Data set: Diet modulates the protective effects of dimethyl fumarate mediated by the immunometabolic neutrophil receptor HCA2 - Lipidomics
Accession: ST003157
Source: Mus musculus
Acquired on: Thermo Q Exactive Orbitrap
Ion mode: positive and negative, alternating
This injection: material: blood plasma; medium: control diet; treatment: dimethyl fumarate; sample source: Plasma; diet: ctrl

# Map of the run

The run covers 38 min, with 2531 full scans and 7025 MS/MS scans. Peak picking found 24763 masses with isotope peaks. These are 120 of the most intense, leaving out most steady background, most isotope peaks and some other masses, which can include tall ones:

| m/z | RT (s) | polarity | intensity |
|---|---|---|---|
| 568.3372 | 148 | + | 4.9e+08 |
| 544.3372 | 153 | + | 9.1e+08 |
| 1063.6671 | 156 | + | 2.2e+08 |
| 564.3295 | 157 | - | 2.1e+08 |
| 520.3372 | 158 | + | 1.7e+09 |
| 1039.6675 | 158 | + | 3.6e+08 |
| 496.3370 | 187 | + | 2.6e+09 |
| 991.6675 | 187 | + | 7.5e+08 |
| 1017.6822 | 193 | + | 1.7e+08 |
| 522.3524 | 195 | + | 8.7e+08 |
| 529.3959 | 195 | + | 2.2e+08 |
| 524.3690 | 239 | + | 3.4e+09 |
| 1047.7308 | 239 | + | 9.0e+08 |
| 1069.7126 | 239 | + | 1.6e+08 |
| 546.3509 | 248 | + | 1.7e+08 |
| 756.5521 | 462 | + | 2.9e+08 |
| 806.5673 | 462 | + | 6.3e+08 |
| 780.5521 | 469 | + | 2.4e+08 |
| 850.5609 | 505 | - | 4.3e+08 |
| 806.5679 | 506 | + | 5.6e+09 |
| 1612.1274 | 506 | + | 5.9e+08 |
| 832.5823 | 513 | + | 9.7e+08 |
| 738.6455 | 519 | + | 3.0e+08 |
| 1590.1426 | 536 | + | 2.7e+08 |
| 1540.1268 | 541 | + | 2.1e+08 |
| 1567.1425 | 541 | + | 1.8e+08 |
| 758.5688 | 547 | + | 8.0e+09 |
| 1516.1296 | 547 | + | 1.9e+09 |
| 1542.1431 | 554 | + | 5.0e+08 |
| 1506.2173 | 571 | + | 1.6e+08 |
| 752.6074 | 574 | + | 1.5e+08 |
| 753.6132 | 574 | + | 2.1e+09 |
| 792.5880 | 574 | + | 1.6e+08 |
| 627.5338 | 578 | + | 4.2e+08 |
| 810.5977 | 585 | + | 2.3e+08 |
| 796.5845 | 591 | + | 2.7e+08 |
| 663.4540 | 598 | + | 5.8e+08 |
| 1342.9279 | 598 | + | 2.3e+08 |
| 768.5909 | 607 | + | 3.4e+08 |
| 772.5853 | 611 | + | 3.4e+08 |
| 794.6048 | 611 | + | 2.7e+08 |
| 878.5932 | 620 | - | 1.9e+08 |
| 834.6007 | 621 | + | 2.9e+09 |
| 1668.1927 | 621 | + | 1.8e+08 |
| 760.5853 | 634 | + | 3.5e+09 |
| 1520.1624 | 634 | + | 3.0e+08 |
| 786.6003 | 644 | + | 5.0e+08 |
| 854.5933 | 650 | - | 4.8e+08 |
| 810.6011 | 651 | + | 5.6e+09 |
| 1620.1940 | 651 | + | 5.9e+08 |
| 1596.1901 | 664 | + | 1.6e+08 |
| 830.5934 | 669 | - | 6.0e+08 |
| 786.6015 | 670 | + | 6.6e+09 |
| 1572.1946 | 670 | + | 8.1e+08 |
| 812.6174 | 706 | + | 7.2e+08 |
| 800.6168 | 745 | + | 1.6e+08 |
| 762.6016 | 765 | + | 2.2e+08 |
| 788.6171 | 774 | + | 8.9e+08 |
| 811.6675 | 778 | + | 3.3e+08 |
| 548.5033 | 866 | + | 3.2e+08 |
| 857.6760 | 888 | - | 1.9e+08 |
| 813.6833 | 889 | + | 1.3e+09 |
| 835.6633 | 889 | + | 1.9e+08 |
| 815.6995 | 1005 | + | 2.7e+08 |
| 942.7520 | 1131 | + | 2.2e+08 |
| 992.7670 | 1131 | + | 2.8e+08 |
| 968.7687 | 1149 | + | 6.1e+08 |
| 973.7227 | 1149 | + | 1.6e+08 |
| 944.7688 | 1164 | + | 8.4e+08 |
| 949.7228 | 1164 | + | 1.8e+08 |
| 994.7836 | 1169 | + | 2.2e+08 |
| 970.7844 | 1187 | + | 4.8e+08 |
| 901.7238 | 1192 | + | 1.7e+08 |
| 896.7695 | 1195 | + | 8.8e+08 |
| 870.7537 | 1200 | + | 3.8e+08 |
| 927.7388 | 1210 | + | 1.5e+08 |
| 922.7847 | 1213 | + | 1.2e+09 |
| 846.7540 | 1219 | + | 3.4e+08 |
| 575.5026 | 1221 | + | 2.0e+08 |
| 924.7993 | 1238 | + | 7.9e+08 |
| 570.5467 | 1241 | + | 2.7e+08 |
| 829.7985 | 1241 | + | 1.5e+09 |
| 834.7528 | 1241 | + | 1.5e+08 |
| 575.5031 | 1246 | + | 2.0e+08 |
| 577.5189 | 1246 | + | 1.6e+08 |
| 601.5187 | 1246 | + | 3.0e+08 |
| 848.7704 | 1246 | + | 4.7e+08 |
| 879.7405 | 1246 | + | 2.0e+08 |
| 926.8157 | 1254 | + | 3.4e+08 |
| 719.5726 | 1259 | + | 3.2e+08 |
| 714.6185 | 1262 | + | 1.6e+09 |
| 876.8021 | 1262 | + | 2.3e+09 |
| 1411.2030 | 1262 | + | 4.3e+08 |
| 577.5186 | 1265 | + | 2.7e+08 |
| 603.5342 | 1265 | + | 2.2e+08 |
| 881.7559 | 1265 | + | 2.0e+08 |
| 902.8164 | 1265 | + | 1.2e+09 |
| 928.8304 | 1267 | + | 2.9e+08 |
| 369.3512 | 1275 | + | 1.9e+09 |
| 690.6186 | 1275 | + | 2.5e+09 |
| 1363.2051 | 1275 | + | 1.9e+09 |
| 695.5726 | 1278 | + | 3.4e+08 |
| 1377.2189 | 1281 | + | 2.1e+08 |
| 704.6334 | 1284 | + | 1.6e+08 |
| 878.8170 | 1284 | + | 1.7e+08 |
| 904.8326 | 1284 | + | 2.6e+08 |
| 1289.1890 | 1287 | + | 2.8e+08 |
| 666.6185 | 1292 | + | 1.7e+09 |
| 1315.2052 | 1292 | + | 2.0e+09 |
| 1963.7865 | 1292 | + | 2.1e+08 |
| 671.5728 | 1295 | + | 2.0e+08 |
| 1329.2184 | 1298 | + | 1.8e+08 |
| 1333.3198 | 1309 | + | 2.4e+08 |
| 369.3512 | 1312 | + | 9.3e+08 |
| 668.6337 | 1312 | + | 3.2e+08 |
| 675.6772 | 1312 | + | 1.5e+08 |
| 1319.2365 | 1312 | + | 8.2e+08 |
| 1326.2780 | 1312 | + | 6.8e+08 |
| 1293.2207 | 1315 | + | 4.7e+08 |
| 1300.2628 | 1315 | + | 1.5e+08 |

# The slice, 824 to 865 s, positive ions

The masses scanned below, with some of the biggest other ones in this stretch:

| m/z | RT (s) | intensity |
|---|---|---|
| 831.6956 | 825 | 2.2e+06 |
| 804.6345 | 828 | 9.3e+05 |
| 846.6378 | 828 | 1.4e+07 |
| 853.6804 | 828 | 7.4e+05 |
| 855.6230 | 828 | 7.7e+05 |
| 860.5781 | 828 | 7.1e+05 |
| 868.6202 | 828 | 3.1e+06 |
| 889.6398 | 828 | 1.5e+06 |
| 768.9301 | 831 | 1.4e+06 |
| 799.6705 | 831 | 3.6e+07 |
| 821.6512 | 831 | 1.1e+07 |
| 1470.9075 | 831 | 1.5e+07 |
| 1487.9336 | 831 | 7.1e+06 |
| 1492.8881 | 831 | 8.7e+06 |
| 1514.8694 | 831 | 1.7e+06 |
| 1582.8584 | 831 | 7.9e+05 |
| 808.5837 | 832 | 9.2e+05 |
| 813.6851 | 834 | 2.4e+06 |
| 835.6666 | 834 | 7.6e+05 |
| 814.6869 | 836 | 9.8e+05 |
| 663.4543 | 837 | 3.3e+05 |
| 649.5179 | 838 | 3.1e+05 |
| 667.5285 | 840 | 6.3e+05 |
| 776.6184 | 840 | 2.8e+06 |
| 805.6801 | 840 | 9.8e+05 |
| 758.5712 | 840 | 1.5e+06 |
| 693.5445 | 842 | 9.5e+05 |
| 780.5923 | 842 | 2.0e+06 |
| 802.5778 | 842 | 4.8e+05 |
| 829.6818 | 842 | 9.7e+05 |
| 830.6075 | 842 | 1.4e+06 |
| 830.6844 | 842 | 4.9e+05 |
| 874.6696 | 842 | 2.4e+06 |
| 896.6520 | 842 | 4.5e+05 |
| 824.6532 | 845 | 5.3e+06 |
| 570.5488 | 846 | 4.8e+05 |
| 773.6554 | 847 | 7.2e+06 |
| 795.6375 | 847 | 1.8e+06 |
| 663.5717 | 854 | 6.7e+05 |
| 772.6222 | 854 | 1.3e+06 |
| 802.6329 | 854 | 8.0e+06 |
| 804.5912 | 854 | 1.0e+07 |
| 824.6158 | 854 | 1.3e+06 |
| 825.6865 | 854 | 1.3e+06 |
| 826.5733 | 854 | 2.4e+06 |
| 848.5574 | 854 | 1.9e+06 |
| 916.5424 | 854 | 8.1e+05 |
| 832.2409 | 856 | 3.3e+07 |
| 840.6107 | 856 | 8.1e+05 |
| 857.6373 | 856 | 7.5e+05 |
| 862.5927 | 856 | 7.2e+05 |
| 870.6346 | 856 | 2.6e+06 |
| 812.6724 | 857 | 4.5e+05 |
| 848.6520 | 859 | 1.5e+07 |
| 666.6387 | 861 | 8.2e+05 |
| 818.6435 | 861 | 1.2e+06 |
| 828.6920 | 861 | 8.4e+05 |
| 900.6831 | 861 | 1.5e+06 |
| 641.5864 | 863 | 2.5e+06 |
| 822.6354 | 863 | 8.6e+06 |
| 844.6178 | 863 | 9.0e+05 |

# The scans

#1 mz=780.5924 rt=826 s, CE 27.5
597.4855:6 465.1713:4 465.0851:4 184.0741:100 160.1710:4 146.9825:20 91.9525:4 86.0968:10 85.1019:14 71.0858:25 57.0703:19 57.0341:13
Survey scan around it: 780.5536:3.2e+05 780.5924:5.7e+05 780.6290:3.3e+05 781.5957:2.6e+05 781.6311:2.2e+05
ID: C45H83NO7P+; most likely C45H82NO7P as [M+H]+. No structure assigned. Likely class: Glycerophospholipids. This scan alone may not settle the call. The spectrum may be mixed.
Fragment ions:
57.0341: C3H5O+
57.0703: C4H9+
71.0858: C5H11+
85.1019: C6H13+
86.0968: C5H12N+
160.1710: C9H22NO+
184.0741: C5H15NO4P+

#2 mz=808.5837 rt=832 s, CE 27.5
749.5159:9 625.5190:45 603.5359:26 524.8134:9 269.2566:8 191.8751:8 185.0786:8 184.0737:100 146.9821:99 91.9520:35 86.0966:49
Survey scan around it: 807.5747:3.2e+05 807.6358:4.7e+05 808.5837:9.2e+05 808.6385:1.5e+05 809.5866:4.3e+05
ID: Best ion formula, uncertain: C44H84NNaO8P+.
Fragment ions:
86.0966: C5H12N+
146.9821: C2H5NaO4P+
749.5159: C41H75NaO8P+ (loss of C3H9N)

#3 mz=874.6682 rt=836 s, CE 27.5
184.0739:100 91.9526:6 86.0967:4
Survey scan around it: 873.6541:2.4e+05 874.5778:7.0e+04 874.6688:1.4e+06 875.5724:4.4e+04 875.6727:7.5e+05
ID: Level 3: PC O-44:7 | C52H92NO7P | [M+H]+. Only the total of carbons and double bonds is known.
Fragment ions:
184.0739: C5H15NO4P+

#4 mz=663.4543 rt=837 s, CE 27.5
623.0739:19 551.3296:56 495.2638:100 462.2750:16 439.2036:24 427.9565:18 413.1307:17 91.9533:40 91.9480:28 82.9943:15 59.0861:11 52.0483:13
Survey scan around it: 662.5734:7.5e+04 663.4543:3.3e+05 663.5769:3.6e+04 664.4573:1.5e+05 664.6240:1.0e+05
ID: Composition C42H64O4P+; not identified further. This scan alone may not settle the call.

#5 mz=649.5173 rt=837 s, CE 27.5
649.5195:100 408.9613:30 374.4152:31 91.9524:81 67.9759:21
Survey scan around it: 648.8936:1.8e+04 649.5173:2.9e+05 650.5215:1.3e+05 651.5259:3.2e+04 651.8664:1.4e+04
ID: Likely inorganic or metal-containing ion.

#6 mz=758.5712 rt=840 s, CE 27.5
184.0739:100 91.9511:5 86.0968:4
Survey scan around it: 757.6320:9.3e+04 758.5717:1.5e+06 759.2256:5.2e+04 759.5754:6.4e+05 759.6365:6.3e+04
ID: C42H81NO8P+; most likely C42H80NO8P as [M+H]+. No structure assigned. Likely class: Glycerophospholipids.
Fragment ions:
86.0968: C5H12N+
184.0739: C5H15NO4P+

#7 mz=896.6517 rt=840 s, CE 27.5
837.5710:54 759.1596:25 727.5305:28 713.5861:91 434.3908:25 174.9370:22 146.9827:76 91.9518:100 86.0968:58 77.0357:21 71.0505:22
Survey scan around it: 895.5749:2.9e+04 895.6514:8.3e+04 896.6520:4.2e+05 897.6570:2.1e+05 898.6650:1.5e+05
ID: Elutes with scan 3, and together they fit one molecule, C52H92NO7P, as [M+H]+ there and [M+Na]+ here. The ion is then C52H92NNaO7P+.
Fragment ions:
71.0505: C4H7O+
86.0968: C5H12N+
146.9827: C2H5NaO4P+

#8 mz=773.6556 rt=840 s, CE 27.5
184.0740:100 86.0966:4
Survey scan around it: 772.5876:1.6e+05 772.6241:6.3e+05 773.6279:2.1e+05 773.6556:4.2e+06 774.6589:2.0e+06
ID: Lipid SM 39:1;O2 (C44H89N2O6P, [M+H]+); chains and positions are not fixed.
Fragment ions:
184.0740: C5H15NO4P+

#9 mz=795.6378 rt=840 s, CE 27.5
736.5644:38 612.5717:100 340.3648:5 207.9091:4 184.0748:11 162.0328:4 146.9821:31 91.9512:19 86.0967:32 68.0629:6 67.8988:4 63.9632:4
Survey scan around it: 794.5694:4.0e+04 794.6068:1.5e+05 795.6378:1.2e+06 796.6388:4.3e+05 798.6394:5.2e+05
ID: Appears at about the same time as scan 8, and the two masses fit one molecule, C44H89N2O6P, as [M+H]+ there and [M+Na]+ here. Likely the lipid SM 39:1;O2 (C44H89N2O6P, [M+Na]+).
Fragment ions:
86.0967: C5H12N+
146.9821: C2H5NaO4P+
736.5644: C41H80NNaO6P+ (loss of C3H9N)

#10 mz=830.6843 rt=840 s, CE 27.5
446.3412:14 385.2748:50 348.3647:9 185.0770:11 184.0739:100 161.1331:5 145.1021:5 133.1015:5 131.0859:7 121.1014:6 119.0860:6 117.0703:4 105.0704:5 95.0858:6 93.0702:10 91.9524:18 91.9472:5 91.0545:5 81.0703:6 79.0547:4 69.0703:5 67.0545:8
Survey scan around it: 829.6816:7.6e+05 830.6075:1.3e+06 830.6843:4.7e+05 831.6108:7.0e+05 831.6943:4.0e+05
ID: Fragments with one fitting formula: 133.1015 C10H13+, 131.0859 C10H11+, 121.1014 C9H13+, 119.0860 C9H11+, 105.0704 C8H9+, 95.0858 C7H11+, 93.0702 C7H9+, 81.0703 C6H9+, 67.0545 C5H7+. Formula: undetermined. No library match. The spectrum may be mixed.

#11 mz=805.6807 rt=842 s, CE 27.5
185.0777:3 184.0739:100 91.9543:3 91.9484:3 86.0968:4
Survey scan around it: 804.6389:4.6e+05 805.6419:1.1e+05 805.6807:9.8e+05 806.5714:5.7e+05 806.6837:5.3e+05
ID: C45H94N2O7P+; most likely C45H93N2O7P as [M+H]+. No structure assigned.
Fragment ions:
184.0739: C5H15NO4P+

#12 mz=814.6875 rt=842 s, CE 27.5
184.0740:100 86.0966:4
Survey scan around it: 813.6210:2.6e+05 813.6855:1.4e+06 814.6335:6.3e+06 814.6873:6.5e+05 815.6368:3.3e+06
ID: Lipid SM 42:2;O2 (C47H93N2O6P, [M+H]+); chains and positions are not fixed. What was isolated is the M+1 isotope of that ion. The spectrum may be mixed.

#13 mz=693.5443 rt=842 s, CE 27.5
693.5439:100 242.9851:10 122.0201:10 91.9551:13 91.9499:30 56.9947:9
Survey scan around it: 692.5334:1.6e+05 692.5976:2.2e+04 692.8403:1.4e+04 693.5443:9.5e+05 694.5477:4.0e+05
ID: Likely inorganic or metal-containing ion.

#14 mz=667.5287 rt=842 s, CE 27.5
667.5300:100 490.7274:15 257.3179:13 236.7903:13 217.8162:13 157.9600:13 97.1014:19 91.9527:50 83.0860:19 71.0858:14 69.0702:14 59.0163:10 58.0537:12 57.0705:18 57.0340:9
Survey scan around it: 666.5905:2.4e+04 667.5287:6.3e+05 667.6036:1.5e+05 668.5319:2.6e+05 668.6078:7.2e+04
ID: Best ion formula, uncertain: C41H72NaO5+. Another ion of the same compound would help confirm this.

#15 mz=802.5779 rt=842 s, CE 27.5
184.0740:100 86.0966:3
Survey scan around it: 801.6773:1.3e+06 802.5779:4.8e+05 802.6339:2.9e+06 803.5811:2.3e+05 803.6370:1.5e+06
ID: Best ion formula, uncertain: C45H82NNaO7P+. Another ion of the same compound would help confirm this. The spectrum may be mixed.

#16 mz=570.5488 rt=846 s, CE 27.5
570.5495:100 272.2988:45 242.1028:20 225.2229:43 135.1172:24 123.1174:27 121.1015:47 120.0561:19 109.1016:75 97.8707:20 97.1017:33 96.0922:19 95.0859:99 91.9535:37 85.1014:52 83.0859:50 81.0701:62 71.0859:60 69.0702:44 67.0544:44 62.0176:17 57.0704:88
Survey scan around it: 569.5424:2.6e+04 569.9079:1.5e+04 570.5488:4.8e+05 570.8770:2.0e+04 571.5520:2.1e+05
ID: Fragments with one fitting formula: 135.1172 C10H15+, 123.1174 C9H15+, 121.1015 C9H13+, 109.1016 C8H13+, 97.1017 C7H13+, 95.0859 C7H11+, 85.1014 C6H13+, 83.0859 C6H11+, 81.0701 C6H9+, 71.0859 C5H11+, 69.0702 C5H9+, 67.0544 C5H7+, 57.0704 C4H9+. Tentative formulas, best first: C35H72NO4+, score 0.13. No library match.

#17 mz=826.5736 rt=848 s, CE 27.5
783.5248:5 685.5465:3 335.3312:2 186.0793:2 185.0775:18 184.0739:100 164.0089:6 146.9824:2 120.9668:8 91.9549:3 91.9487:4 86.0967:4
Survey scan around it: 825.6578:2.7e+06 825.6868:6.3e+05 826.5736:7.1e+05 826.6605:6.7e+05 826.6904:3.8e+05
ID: Likely the lipid PC 36:1 (C44H86NO8P, [M+K]+). Another ion of the same compound would help confirm this. The spectrum may be mixed.

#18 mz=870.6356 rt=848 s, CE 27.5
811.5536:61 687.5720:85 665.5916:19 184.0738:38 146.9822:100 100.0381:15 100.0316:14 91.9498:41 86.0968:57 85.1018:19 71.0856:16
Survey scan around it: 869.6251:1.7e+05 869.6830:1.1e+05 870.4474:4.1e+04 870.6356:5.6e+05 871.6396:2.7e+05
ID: Likely the lipid PC O-42:6 (C50H90NO7P, [M+Na]+). Another ion of the same compound would help confirm this.
Fragment ions:
71.0856: C5H11+
85.1018: C6H13+
86.0968: C5H12N+
100.0381: C2H7NNaO2+
146.9822: C2H5NaO4P+

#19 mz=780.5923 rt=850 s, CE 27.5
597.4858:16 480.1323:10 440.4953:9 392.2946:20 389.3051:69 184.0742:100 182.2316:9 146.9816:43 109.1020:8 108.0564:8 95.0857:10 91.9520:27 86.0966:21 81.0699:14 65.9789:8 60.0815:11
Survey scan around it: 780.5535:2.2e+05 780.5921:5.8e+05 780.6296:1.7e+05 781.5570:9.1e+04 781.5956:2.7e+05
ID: C45H83NO7P+; most likely C45H82NO7P as [M+H]+. No structure assigned. Likely class: Glycerophospholipids.
Fragment ions:
60.0815: C3H10N+
81.0699: C6H9+
86.0966: C5H12N+
95.0857: C7H11+
109.1020: C8H13+
184.0742: C5H15NO4P+
389.3051: C25H41O3+

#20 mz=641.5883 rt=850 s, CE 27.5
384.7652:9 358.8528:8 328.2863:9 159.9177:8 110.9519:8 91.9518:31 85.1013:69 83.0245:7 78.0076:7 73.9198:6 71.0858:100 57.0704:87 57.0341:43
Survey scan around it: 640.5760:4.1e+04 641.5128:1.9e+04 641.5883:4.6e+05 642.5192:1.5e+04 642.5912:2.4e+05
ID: Tentative formulas, best first: C43H77O3+, score 0.54. The first would be C43H76O3 as [M+H]+. Assuming C43H77O3+: peaks explained: 85.1013 C6H13+, 71.0858 C5H11+, 57.0704 C4H9+, 57.0341 C3H5O+. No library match.

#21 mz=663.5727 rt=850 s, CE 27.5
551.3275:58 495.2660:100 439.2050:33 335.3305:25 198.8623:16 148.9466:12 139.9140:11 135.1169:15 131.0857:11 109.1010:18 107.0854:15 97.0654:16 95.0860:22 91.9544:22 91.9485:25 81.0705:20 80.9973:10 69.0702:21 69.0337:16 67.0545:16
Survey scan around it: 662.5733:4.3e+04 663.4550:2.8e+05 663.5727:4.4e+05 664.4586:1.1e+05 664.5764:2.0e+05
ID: Best ion formula, uncertain: C41H76NO5+. What was isolated is the M+1 isotope of that ion.

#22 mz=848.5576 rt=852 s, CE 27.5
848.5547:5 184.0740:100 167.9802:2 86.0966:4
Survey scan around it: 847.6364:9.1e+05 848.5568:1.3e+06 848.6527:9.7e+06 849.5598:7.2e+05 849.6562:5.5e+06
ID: Likely the lipid PC 38:4 (C46H84NO8P, [M+K]+). Another ion of the same compound would help confirm this. The spectrum may be mixed.

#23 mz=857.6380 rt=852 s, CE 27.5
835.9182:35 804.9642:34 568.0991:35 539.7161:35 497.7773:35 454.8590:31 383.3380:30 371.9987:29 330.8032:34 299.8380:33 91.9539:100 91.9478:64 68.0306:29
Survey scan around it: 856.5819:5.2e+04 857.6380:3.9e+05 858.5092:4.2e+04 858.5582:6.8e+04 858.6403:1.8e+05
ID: Best ion formula, uncertain: C52H90O7P+. Another ion of the same compound would help confirm this. Some main peaks are unassigned, so the spectrum may be mixed.

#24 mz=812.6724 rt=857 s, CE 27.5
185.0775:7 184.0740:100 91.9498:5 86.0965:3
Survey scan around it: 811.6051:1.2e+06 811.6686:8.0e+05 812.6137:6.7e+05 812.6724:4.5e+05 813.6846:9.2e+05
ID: Tentatively the lipid SM 42:3;O2 (C47H91N2O6P, [M+H]+). What was isolated is the M+1 isotope of that ion. The spectrum may be mixed.

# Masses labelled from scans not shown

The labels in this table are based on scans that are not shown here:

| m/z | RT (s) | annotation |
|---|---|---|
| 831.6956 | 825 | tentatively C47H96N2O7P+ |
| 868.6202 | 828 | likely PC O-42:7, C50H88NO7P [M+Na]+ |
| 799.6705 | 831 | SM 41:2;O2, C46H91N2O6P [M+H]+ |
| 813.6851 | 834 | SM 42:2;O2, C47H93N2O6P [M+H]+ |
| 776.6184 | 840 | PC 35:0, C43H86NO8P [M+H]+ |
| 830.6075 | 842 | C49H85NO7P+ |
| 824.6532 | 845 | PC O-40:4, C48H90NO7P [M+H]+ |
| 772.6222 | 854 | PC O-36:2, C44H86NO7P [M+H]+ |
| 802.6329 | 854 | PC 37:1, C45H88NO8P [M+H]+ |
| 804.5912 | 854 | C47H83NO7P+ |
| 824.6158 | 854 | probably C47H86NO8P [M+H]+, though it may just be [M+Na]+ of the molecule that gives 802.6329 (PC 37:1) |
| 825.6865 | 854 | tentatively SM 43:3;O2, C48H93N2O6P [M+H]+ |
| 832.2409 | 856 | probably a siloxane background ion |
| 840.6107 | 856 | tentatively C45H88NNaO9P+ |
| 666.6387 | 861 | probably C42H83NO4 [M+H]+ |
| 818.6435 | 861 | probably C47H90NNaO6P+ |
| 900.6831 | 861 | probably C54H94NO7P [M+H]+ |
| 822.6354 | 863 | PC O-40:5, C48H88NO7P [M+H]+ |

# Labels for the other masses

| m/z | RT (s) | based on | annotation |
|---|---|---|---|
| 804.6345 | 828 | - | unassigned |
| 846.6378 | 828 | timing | probably [M+H]+ of the molecule that gives 868.6202 (likely PC O-42:7) |
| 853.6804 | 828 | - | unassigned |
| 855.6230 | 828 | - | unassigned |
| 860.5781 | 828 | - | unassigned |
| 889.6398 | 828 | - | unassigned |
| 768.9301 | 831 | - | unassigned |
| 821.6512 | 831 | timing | probably [M+Na]+ of the molecule that gives 799.6705 (SM 41:2;O2) |
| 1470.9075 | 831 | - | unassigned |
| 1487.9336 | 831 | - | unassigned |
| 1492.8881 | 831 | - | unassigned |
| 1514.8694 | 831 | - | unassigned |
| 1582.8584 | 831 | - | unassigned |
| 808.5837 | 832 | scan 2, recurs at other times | tentatively C44H84NNaO8P+ (perhaps background, or a peak's tail) |
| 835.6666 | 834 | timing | probably [M+Na]+ of the molecule that gives 813.6851 (SM 42:2;O2) |
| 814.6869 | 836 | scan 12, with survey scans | probably an isotope peak of 813.6851 |
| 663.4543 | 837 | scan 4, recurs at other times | probably C42H64O4P+ (perhaps background, or a peak's tail) |
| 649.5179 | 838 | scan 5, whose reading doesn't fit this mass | unassigned |
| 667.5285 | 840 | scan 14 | tentatively C41H72NaO5+ |
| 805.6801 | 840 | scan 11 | probably C45H93N2O7P [M+H]+ |
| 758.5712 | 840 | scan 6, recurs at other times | probably C42H80NO8P [M+H]+ (perhaps background, or a peak's tail) |
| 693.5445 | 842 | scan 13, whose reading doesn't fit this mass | unassigned |
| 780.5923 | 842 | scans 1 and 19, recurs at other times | probably C45H82NO7P [M+H]+ (the spectrum may be mixed) (perhaps background, or a peak's tail) |
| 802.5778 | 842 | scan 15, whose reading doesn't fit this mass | unassigned |
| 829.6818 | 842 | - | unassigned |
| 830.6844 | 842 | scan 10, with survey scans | probably an isotope peak of 829.6818 |
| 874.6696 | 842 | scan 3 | PC O-44:7, C52H92NO7P [M+H]+ |
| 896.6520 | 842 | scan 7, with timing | probably [M+Na]+ of the molecule that gives 874.6696 (PC O-44:7) |
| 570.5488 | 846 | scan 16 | unassigned |
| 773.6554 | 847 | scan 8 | SM 39:1;O2, C44H89N2O6P [M+H]+ |
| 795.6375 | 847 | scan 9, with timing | probably [M+Na]+ of the molecule that gives 773.6554 (SM 39:1;O2) |
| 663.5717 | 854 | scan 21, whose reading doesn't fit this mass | unassigned |
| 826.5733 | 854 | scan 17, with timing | likely PC 36:1, C44H86NO8P [M+K]+ (the spectrum may be mixed), though it may just be [M+Na]+ of the molecule that gives 804.5912 (C47H82NO7P) |
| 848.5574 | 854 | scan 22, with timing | likely PC 38:4, C46H84NO8P [M+K]+ (the spectrum may be mixed), though it may just be [M+2Na-H]+ of the molecule that gives 804.5912 (C47H82NO7P) |
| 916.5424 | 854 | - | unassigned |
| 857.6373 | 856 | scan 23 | tentatively C52H90O7P+ (the spectrum may be mixed) |
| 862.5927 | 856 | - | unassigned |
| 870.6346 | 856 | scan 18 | likely PC O-42:6, C50H90NO7P [M+Na]+ |
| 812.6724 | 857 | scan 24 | perhaps an isotope peak of C47H92N2O6P+ |
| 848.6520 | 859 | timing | probably [M+H]+ of the molecule that gives 870.6346 (likely PC O-42:6) |
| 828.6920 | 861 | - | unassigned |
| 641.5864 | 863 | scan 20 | unassigned |
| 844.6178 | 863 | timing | probably [M+Na]+ of the molecule that gives 822.6354 (PC O-40:5) |

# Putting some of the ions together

- At 828 s, 2 masses probably come from one molecule, likely PC O-42:7 (C50H88NO7P): 868.6202 [M+Na]+ and 846.6378 [M+H]+.
- At 831 s, 2 masses probably come from one molecule, SM 41:2;O2 (C46H91N2O6P): 799.6705 [M+H]+ and 821.6512 [M+Na]+.
- At 834 s, 2 masses probably come from one molecule, SM 42:2;O2 (C47H93N2O6P): 813.6851 [M+H]+ and 835.6666 [M+Na]+.
- At 842 s, 2 masses probably come from one molecule, PC O-44:7 (C52H92NO7P): 874.6696 [M+H]+ and 896.6520 [M+Na]+.
- At 847 s, 2 masses probably come from one molecule, SM 39:1;O2 (C44H89N2O6P): 773.6554 [M+H]+ and 795.6375 [M+Na]+.
- At 856 s, 2 masses probably come from one molecule, likely PC O-42:6 (C50H90NO7P): 870.6346 [M+Na]+ and 848.6520 [M+H]+.
- At 863 s, 2 masses probably come from one molecule, PC O-40:5 (C48H88NO7P): 822.6354 [M+H]+ and 844.6178 [M+Na]+.